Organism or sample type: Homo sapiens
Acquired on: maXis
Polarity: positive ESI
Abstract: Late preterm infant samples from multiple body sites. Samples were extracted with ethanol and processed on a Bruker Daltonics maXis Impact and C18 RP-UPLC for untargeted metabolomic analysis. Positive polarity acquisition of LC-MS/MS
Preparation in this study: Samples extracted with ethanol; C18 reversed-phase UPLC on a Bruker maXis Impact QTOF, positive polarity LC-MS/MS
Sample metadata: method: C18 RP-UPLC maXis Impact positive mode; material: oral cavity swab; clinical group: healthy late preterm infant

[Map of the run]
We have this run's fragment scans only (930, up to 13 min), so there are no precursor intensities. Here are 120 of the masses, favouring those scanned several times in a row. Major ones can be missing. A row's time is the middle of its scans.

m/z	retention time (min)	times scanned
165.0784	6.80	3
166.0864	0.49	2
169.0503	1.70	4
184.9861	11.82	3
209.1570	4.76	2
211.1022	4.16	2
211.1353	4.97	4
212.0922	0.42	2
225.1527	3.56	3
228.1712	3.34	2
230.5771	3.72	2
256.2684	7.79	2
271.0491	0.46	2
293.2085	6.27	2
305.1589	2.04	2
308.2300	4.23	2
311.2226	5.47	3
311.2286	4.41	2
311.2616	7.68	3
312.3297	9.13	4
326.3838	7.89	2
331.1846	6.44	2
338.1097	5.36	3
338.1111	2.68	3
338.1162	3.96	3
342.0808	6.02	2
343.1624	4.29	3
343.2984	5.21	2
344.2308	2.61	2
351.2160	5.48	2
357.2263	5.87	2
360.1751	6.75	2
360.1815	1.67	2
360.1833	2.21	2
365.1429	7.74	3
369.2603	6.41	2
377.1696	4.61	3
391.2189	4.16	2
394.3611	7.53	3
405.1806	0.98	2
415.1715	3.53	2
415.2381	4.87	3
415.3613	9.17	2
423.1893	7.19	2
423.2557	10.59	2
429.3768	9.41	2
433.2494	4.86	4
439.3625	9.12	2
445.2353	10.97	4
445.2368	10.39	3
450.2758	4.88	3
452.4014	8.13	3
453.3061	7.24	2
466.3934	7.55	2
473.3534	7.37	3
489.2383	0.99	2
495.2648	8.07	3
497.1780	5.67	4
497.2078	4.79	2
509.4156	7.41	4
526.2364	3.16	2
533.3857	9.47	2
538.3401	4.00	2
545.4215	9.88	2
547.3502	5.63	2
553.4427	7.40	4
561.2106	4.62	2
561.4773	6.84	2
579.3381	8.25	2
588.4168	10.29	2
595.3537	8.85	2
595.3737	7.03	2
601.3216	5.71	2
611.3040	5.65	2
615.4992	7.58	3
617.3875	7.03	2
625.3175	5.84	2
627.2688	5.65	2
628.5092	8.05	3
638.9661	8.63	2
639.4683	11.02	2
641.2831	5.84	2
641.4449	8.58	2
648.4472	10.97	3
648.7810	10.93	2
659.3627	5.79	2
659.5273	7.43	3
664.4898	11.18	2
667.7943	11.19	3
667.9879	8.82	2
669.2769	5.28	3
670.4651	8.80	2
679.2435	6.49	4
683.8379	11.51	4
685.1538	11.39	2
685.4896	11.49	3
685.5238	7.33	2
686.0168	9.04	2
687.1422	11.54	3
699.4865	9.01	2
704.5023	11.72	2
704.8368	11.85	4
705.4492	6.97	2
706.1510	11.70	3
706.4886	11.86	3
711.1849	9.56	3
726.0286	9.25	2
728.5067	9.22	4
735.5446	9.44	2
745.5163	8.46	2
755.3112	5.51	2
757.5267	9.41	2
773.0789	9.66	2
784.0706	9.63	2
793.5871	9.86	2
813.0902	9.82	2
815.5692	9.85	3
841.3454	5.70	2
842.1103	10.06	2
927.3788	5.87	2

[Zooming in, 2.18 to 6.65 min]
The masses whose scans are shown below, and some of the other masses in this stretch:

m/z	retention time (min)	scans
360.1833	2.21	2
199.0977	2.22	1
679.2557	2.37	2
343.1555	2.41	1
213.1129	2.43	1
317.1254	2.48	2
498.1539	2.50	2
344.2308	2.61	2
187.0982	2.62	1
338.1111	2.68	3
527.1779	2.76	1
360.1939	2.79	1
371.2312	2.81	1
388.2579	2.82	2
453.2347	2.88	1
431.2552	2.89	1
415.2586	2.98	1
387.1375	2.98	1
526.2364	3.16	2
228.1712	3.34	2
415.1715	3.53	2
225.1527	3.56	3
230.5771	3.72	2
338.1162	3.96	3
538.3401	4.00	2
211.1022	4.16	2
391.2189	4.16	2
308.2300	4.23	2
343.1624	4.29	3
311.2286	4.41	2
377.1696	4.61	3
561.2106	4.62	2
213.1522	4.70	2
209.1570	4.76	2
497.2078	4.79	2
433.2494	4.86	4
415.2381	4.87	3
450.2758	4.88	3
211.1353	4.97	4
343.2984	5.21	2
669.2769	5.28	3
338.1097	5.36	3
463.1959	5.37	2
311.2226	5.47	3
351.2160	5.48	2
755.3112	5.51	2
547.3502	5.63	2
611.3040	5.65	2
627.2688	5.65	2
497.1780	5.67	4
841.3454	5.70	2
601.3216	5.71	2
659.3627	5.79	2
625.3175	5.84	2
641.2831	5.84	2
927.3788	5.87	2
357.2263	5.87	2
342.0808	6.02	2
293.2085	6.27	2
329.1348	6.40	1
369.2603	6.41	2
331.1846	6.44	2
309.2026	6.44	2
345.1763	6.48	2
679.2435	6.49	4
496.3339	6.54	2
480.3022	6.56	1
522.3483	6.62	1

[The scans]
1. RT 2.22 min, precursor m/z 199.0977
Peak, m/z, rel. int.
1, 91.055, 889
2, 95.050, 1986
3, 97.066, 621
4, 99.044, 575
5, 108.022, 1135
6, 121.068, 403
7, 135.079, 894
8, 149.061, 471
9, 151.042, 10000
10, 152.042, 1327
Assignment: Likely formula C10H14O4 ([M+H]+, ion C10H15O4+). Some main peaks are unassigned, so the spectrum may be mixed.

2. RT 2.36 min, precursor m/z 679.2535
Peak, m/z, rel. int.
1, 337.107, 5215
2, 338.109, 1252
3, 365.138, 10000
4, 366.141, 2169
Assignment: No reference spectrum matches. Formula candidates: C40H39O10+ 0.15.

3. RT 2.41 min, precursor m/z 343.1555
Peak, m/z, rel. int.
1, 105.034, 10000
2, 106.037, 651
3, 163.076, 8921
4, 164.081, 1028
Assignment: Tentatively Di(propylene glycol) dibenzoate, CC(COCC(C)OC(=O)c1ccccc1)OC(=O)c1ccccc1 (C20H22O5, [M+H]+).
Peak assignments:
105.034 C7H5O+
163.076 C10H11O2+
Structure candidates for C20H22O5 [M+H]+, most likely first:
Di(propylene glycol) dibenzoate, CC(COCC(C)OC(=O)c1ccccc1)OC(=O)c1ccccc1 60%
2-(2-benzoyloxypropoxy)propyl benzoate, CC(COC(=O)c1ccccc1)OCC(C)OC(=O)c1ccccc1 11%
3-(3-benzoyloxypropoxy)propyl benzoate, O=C(OCCCOCCCOC(=O)c1ccccc1)c1ccccc1 10%
2-(1-benzoyloxypropan-2-yloxy)propyl benzoate, CC(COC(=O)c1ccccc1)OC(C)COC(=O)c1ccccc1 9%
not listed 10%

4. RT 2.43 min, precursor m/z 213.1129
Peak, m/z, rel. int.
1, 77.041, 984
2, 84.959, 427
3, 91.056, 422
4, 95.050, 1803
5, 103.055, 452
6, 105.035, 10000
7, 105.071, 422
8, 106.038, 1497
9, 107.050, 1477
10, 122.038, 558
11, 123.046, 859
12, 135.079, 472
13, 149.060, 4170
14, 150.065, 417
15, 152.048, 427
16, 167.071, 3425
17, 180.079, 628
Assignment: Likely formula C11H16O4 ([M+H]+, ion C11H17O4+).
Peak assignments:
77.041 C6H5+
91.056 C7H7+
95.050 C6H7O+
103.055 C8H7+
105.035 C7H5O+
105.071 C8H9+
107.050 C7H7O+
123.046 C7H7O2+ loss of C4H10O2
135.079 C9H11O+ loss of C2H6O3
149.060 C9H9O2+
167.071 C9H11O3+ loss of C2H6O
Structure candidates for C11H16O4 [M+H]+, most likely first:
4-(3-hydroxypropyl)-2,6-dimethoxyphenol, COc1cc(CCCO)cc(OC)c1O 11%
2-[2-hydroxyethoxy(phenyl)methoxy]ethanol, OCCOC(OCCO)c1ccccc1 4%
not listed 85%

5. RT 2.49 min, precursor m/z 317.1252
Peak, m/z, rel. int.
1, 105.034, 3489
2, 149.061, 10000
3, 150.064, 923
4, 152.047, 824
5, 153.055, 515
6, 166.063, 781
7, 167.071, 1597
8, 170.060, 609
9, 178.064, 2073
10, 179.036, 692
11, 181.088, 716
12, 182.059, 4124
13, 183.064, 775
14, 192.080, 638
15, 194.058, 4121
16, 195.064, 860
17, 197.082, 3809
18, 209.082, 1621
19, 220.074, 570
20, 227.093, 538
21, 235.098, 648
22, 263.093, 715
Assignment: Likely formula C14H20O8 ([M+H]+, ion C14H21O8+). This scan alone may not settle the call.
Peak assignments:
105.034 C7H5O+
149.061 C9H9O2+
153.055 C8H9O3+
167.071 C9H11O3+
181.088 C10H13O3+
197.082 C10H13O4+
209.082 C11H13O4+
227.093 C11H15O5+ loss of C3H6O3
235.098 C13H15O4+
263.093 C14H15O5+ loss of 3 H2O

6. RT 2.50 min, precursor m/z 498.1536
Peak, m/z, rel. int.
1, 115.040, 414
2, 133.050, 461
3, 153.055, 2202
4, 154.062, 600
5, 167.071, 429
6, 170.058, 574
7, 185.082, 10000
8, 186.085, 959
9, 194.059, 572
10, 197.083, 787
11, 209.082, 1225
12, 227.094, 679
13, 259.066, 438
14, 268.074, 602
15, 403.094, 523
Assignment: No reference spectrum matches. Formula candidates: C27H25NNaO7+ 0.11.

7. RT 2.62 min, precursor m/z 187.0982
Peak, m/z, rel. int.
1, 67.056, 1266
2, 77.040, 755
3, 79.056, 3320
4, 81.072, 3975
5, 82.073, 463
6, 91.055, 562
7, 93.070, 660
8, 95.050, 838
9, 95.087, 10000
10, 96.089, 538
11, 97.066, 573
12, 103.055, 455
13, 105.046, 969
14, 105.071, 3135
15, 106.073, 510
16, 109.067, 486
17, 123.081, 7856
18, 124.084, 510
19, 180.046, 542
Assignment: Likely formula C9H14O4 ([M+H]+, ion C9H15O4+). This scan alone may not settle the call.
Peak assignments:
67.056 C5H7+
77.040 C6H5+
79.056 C6H7+
81.072 C6H9+
91.055 C7H7+
93.070 C7H9+ loss of C2H6O4
95.050 C6H7O+ loss of C3H8O3
95.087 C7H11+ loss of C2H4O4
97.066 C6H9O+ loss of C3H6O3
103.055 C8H7+
105.071 C8H9+
123.081 C8H11O+ loss of CH2O2 + H2O

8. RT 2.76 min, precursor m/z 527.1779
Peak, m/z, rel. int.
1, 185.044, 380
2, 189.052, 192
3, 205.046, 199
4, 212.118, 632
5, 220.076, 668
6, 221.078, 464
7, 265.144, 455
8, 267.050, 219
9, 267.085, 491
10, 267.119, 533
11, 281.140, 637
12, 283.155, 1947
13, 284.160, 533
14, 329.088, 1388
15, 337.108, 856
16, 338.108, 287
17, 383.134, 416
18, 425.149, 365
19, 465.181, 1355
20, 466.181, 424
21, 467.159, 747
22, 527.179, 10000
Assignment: Likely formula C22H32O13 ([M+Na]+, ion C22H32NaO13+). Class: Saccharolipids. This scan alone may not settle the call.
Peak assignments:
189.052 C9H10NaO3+
205.046 C9H10NaO4+
221.078 C10H14NaO4+
425.149 C20H25O10+
467.159 C22H27O11+
527.179 precursor
Structure candidates for C22H32O13 [M+Na]+, most likely first:
COc1cc(CC(O)CO)ccc1OC1OC(COC(=O)CC(C)(O)CC(=O)O)C(O)C(O)C1O (in silico) 13%
not listed 87%

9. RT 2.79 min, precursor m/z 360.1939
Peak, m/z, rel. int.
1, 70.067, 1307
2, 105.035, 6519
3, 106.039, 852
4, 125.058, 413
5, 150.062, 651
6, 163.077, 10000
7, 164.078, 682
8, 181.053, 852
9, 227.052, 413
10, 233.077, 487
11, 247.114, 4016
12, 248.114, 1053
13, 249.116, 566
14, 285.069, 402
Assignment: Likely formula C16H29N3O4S ([M+H]+, ion C16H30N3O4S+). This scan alone may not settle the call.
Peak assignments:
70.067 C4H8N+
105.035 C7H5O+
163.077 C10H11O2+
181.053 C6H13O4S+

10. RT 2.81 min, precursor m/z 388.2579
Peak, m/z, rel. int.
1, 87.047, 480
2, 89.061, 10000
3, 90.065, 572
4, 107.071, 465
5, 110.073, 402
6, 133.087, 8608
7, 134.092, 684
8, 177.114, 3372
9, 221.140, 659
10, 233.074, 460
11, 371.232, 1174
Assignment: C16H34O9, seen as [M+NH4]+; assigned to Octaethylene glycol, OCCOCCOCCOCCOCCOCCOCCOCCO. Class: Organooxygen compounds.
Peak assignments:
89.061 C4H9O2+ from *CCOCCO
107.071 C4H11O3+ from *OCCOCCO
133.087 C6H13O3+ from *CCOCCOCCO
177.114 C8H17O4+ from *CCOCCOCCOCCO
371.232 C16H35O9+ loss of NH3
Structure candidates for C16H34O9 [M+NH4]+, most likely first:
Octaethylene glycol, OCCOCCOCCOCCOCCOCCOCCOCCO 93%
not listed 7%

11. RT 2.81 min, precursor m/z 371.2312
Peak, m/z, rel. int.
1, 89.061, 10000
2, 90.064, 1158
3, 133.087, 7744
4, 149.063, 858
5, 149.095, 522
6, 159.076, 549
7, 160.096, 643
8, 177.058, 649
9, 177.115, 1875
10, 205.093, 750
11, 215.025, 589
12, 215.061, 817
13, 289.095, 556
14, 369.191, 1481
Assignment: Comes out with scan 10, and together they fit one molecule, C16H34O9, as [M+NH4]+ there and [M+H]+ here. So this ion is probably C16H35O9+.
Peak assignments:
89.061 C4H9O2+
133.087 C6H13O3+
149.095 C10H13O+
177.115 C8H17O4+

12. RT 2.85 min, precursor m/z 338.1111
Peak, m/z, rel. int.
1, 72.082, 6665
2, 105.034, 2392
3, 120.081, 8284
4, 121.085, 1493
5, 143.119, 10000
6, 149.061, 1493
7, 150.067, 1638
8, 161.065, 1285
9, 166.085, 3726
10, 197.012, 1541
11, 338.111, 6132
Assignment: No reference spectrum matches. No confident formula. Low-mass fragments fit 72.082 C4H10N+.

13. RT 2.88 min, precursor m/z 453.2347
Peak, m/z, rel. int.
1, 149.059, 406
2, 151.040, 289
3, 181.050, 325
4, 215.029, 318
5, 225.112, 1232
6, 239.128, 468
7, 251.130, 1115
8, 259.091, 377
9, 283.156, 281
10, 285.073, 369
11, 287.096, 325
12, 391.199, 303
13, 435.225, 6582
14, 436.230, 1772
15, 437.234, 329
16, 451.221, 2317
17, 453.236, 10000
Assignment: Likely formula C19H34N4O7 ([M+Na]+, ion C19H34N4NaO7+). This ion alone may not settle the call.
Peak assignments:
151.040 C8H7O3+
251.130 C14H19O4+
287.096 C8H16N4NaO6+
435.225 C19H32N4NaO6+ loss of H2O
453.236 precursor

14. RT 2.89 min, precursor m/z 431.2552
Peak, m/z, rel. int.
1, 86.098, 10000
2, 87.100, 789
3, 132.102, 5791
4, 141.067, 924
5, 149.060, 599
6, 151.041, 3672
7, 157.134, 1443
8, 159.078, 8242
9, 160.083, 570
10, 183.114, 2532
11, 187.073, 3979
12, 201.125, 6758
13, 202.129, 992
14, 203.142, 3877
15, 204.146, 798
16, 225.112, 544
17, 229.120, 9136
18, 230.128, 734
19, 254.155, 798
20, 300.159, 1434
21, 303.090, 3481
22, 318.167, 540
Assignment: Appears at about the same time as scan 13, and the two masses fit one molecule, C19H34N4O7, as [M+Na]+ there and [M+H]+ here. That would make the ion C19H35N4O7+.
Peak assignments:
86.098 C5H12N+
132.102 C6H14NO2+
141.067 C6H9N2O2+
149.060 C9H9O2+
151.041 C8H7O3+
157.134 C8H17N2O+
159.078 C6H11N2O3+
183.114 C9H15N2O2+
187.073 C7H11N2O4+
201.125 C9H17N2O3+
230.128 C13H16N3O+
254.155 C17H20NO+

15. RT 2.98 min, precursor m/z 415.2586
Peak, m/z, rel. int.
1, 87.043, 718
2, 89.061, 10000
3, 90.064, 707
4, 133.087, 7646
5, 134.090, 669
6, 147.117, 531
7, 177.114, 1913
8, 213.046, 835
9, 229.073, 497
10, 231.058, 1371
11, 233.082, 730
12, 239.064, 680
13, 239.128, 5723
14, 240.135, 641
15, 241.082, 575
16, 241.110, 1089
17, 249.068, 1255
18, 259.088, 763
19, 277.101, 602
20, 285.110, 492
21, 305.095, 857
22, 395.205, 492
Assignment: [M+H]+ of C18H38O10, probably Nonaethylene glycol, OCCOCCOCCOCCOCCOCCOCCOCCOCCO.
Peak assignments:
87.043 C4H7O2+
89.061 C4H9O2+ from *CCOCCO
133.087 C6H13O3+ from *CCOCCOCCO
147.117 C11H15+
177.114 C8H17O4+ from *CCOCCOCCOCCO
Structure candidates for C18H38O10 [M+H]+, most likely first:
Nonaethylene glycol, OCCOCCOCCOCCOCCOCCOCCOCCOCCO 74%
not listed 26%

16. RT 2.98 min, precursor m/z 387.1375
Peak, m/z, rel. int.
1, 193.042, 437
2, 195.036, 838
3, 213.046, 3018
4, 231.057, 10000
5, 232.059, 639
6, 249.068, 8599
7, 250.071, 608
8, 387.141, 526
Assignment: Reads as metal adduct ion.

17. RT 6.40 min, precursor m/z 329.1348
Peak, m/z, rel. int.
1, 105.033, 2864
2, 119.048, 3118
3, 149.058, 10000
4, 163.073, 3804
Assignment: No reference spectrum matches. Formula candidates: C14H21N2O7+ 0.30.

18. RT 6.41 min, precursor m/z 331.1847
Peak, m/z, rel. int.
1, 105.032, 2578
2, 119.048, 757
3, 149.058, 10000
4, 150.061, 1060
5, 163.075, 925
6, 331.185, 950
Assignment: Tentatively 2-(2-heptoxyethoxy)ethyl benzoate, CCCCCCCOCCOCCOC(=O)c1ccccc1 (C18H28O4, [M+Na]+).
Peak assignments:
149.058 C7H10NaO2+
331.185 precursor
Structure candidates for C18H28O4 [M+Na]+, most likely first:
2-(2-heptoxyethoxy)ethyl benzoate, CCCCCCCOCCOCCOC(=O)c1ccccc1 58%
not listed 42%

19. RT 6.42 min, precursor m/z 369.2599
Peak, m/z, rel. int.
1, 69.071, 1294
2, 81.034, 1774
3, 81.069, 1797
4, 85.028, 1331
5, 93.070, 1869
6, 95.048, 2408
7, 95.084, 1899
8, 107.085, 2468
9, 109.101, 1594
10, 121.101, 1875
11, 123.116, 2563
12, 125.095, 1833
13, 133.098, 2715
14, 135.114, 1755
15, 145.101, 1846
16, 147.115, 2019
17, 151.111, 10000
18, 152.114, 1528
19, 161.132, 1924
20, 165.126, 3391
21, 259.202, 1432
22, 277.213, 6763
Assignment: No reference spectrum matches. No confident formula. Low-mass fragments fit 69.071 C5H9+.

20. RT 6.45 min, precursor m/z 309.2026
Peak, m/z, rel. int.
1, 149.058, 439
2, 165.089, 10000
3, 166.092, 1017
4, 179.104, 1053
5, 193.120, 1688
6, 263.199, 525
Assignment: Elutes with scan 18, and the two masses fit one molecule, C18H28O4, as [M+Na]+ there and [M+H]+ here. From this scan alone: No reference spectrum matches. Formula candidates: C13H29N2O6+ 0.80. If right, neutral C13H28N2O6, [M+H]+. Assuming C13H29N2O6+: fragments: 263.199 C12H27N2O4+, 193.120 C7H17N2O4+, 179.104 C6H15N2O4+, 165.089 C5H13N2O4+, 149.058 C4H9N2O4+.

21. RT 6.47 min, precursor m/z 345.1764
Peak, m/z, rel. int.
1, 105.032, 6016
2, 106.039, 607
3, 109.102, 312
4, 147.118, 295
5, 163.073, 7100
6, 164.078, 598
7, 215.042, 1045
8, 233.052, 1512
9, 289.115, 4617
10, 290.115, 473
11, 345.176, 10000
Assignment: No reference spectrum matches. Formula candidates: C18H25N4OS+ 0.15. Losses from the precursor: C4H8 to 289.115.

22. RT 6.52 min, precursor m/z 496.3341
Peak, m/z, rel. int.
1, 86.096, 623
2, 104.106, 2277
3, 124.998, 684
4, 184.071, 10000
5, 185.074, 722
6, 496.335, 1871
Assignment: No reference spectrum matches. No confident formula. Low-mass fragments fit 104.106 C5H14NO+, 86.096 C5H12N+. Often a marker: 104.106 (choline); isomers are possible.

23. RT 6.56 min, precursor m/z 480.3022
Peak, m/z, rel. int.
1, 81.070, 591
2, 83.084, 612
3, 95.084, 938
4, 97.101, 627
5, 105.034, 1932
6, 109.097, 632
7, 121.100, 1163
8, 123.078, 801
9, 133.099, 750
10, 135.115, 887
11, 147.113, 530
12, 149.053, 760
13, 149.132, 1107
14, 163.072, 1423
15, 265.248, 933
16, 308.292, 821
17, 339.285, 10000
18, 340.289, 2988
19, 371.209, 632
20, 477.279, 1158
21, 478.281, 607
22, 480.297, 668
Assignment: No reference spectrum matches. No confident formula. Losses from the precursor: C2H8NO4P to 339.285. Low-mass fragments fit 97.101 C7H13+, 83.084 C6H11+.

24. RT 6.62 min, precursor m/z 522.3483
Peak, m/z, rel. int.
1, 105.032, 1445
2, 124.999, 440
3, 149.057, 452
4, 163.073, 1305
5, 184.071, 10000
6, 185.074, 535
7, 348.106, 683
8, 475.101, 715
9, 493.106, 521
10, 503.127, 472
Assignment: Ion formula probably C26H51NO7P+. The selected precursor is its M+2 isotope peak.

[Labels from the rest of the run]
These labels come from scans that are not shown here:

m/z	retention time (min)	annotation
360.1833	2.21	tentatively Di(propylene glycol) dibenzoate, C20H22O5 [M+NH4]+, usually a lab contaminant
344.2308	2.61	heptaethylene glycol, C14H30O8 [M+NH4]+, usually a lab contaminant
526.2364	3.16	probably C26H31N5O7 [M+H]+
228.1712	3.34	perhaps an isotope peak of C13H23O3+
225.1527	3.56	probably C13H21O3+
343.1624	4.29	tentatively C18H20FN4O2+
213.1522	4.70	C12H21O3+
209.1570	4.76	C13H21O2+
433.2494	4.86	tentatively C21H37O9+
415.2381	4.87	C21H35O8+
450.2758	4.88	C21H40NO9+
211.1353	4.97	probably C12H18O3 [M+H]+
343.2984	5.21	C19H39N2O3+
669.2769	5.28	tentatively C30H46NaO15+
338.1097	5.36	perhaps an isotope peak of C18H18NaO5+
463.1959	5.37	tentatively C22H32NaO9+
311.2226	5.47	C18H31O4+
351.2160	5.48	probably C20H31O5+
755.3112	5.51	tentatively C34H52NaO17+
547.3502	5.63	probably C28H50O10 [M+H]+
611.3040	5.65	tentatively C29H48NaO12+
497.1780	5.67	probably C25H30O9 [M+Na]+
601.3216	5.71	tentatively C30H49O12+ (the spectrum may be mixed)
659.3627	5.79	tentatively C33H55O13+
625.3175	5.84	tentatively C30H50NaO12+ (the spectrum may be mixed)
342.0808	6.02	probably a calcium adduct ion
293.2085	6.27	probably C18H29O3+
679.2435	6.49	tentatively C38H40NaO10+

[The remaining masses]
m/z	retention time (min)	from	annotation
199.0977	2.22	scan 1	probably C10H14O4 [M+H]+ (the spectrum may be mixed)
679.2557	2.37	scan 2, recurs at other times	not assigned (perhaps background, or a peak's tail)
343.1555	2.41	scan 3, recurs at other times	tentatively Di(propylene glycol) dibenzoate, C20H22O5 [M+H]+, usually a lab contaminant (perhaps background, or a peak's tail)
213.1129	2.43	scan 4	probably C11H16O4 [M+H]+
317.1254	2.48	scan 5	probably C14H20O8 [M+H]+
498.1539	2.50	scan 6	not assigned
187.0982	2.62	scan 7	probably C9H14O4 [M+H]+
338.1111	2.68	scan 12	not assigned
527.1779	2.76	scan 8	probably C22H32O13 [M+Na]+
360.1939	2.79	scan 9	probably C16H29N3O4S [M+H]+
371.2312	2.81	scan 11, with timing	probably [M+H]+ of the molecule that gives 388.2579 (Octaethylene glycol), usually a lab contaminant
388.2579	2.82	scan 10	Octaethylene glycol, C16H34O9 [M+NH4]+, usually a lab contaminant
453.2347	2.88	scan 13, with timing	probably [M+Na]+ of the molecule that gives 431.2552 (C19H34N4O7)
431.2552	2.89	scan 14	probably C19H34N4O7 [M+H]+
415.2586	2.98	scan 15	likely Nonaethylene glycol, C18H38O10 [M+H]+, usually a lab contaminant
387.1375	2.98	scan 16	probably a metal adduct ion
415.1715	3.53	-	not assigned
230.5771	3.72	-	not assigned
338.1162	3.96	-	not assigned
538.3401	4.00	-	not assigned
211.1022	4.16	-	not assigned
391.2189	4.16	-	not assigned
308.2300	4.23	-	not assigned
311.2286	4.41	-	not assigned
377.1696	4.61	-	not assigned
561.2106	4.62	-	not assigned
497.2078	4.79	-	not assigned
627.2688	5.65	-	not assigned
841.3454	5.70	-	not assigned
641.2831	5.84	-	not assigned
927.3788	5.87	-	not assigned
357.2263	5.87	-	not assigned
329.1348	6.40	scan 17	not assigned
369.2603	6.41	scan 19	not assigned
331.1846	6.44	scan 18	tentatively 2-(2-heptoxyethoxy)ethyl benzoate, C18H28O4 [M+Na]+, usually a lab contaminant
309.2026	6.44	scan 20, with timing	probably [M+H]+ of the molecule that gives 331.1846 (tentatively 2-(2-heptoxyethoxy)ethyl benzoate), usually a lab contaminant
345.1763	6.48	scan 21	not assigned
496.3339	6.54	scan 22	not assigned
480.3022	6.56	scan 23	not assigned
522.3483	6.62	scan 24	perhaps an isotope peak of C26H51NO7P+

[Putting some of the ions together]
- At 2.82 min, 2 masses probably come from one molecule, Octaethylene glycol (C16H34O9), usually a lab contaminant: 388.2579 [M+NH4]+ and 371.2312 [M+H]+.
- At 2.89 min, 2 masses probably come from one molecule, C19H34N4O7: 431.2552 [M+H]+ and 453.2347 [M+Na]+.
- At 6.44 min, 2 masses probably come from one molecule, tentatively 2-(2-heptoxyethoxy)ethyl benzoate (C18H28O4), usually a lab contaminant: 331.1846 [M+Na]+ and 309.2026 [M+H]+.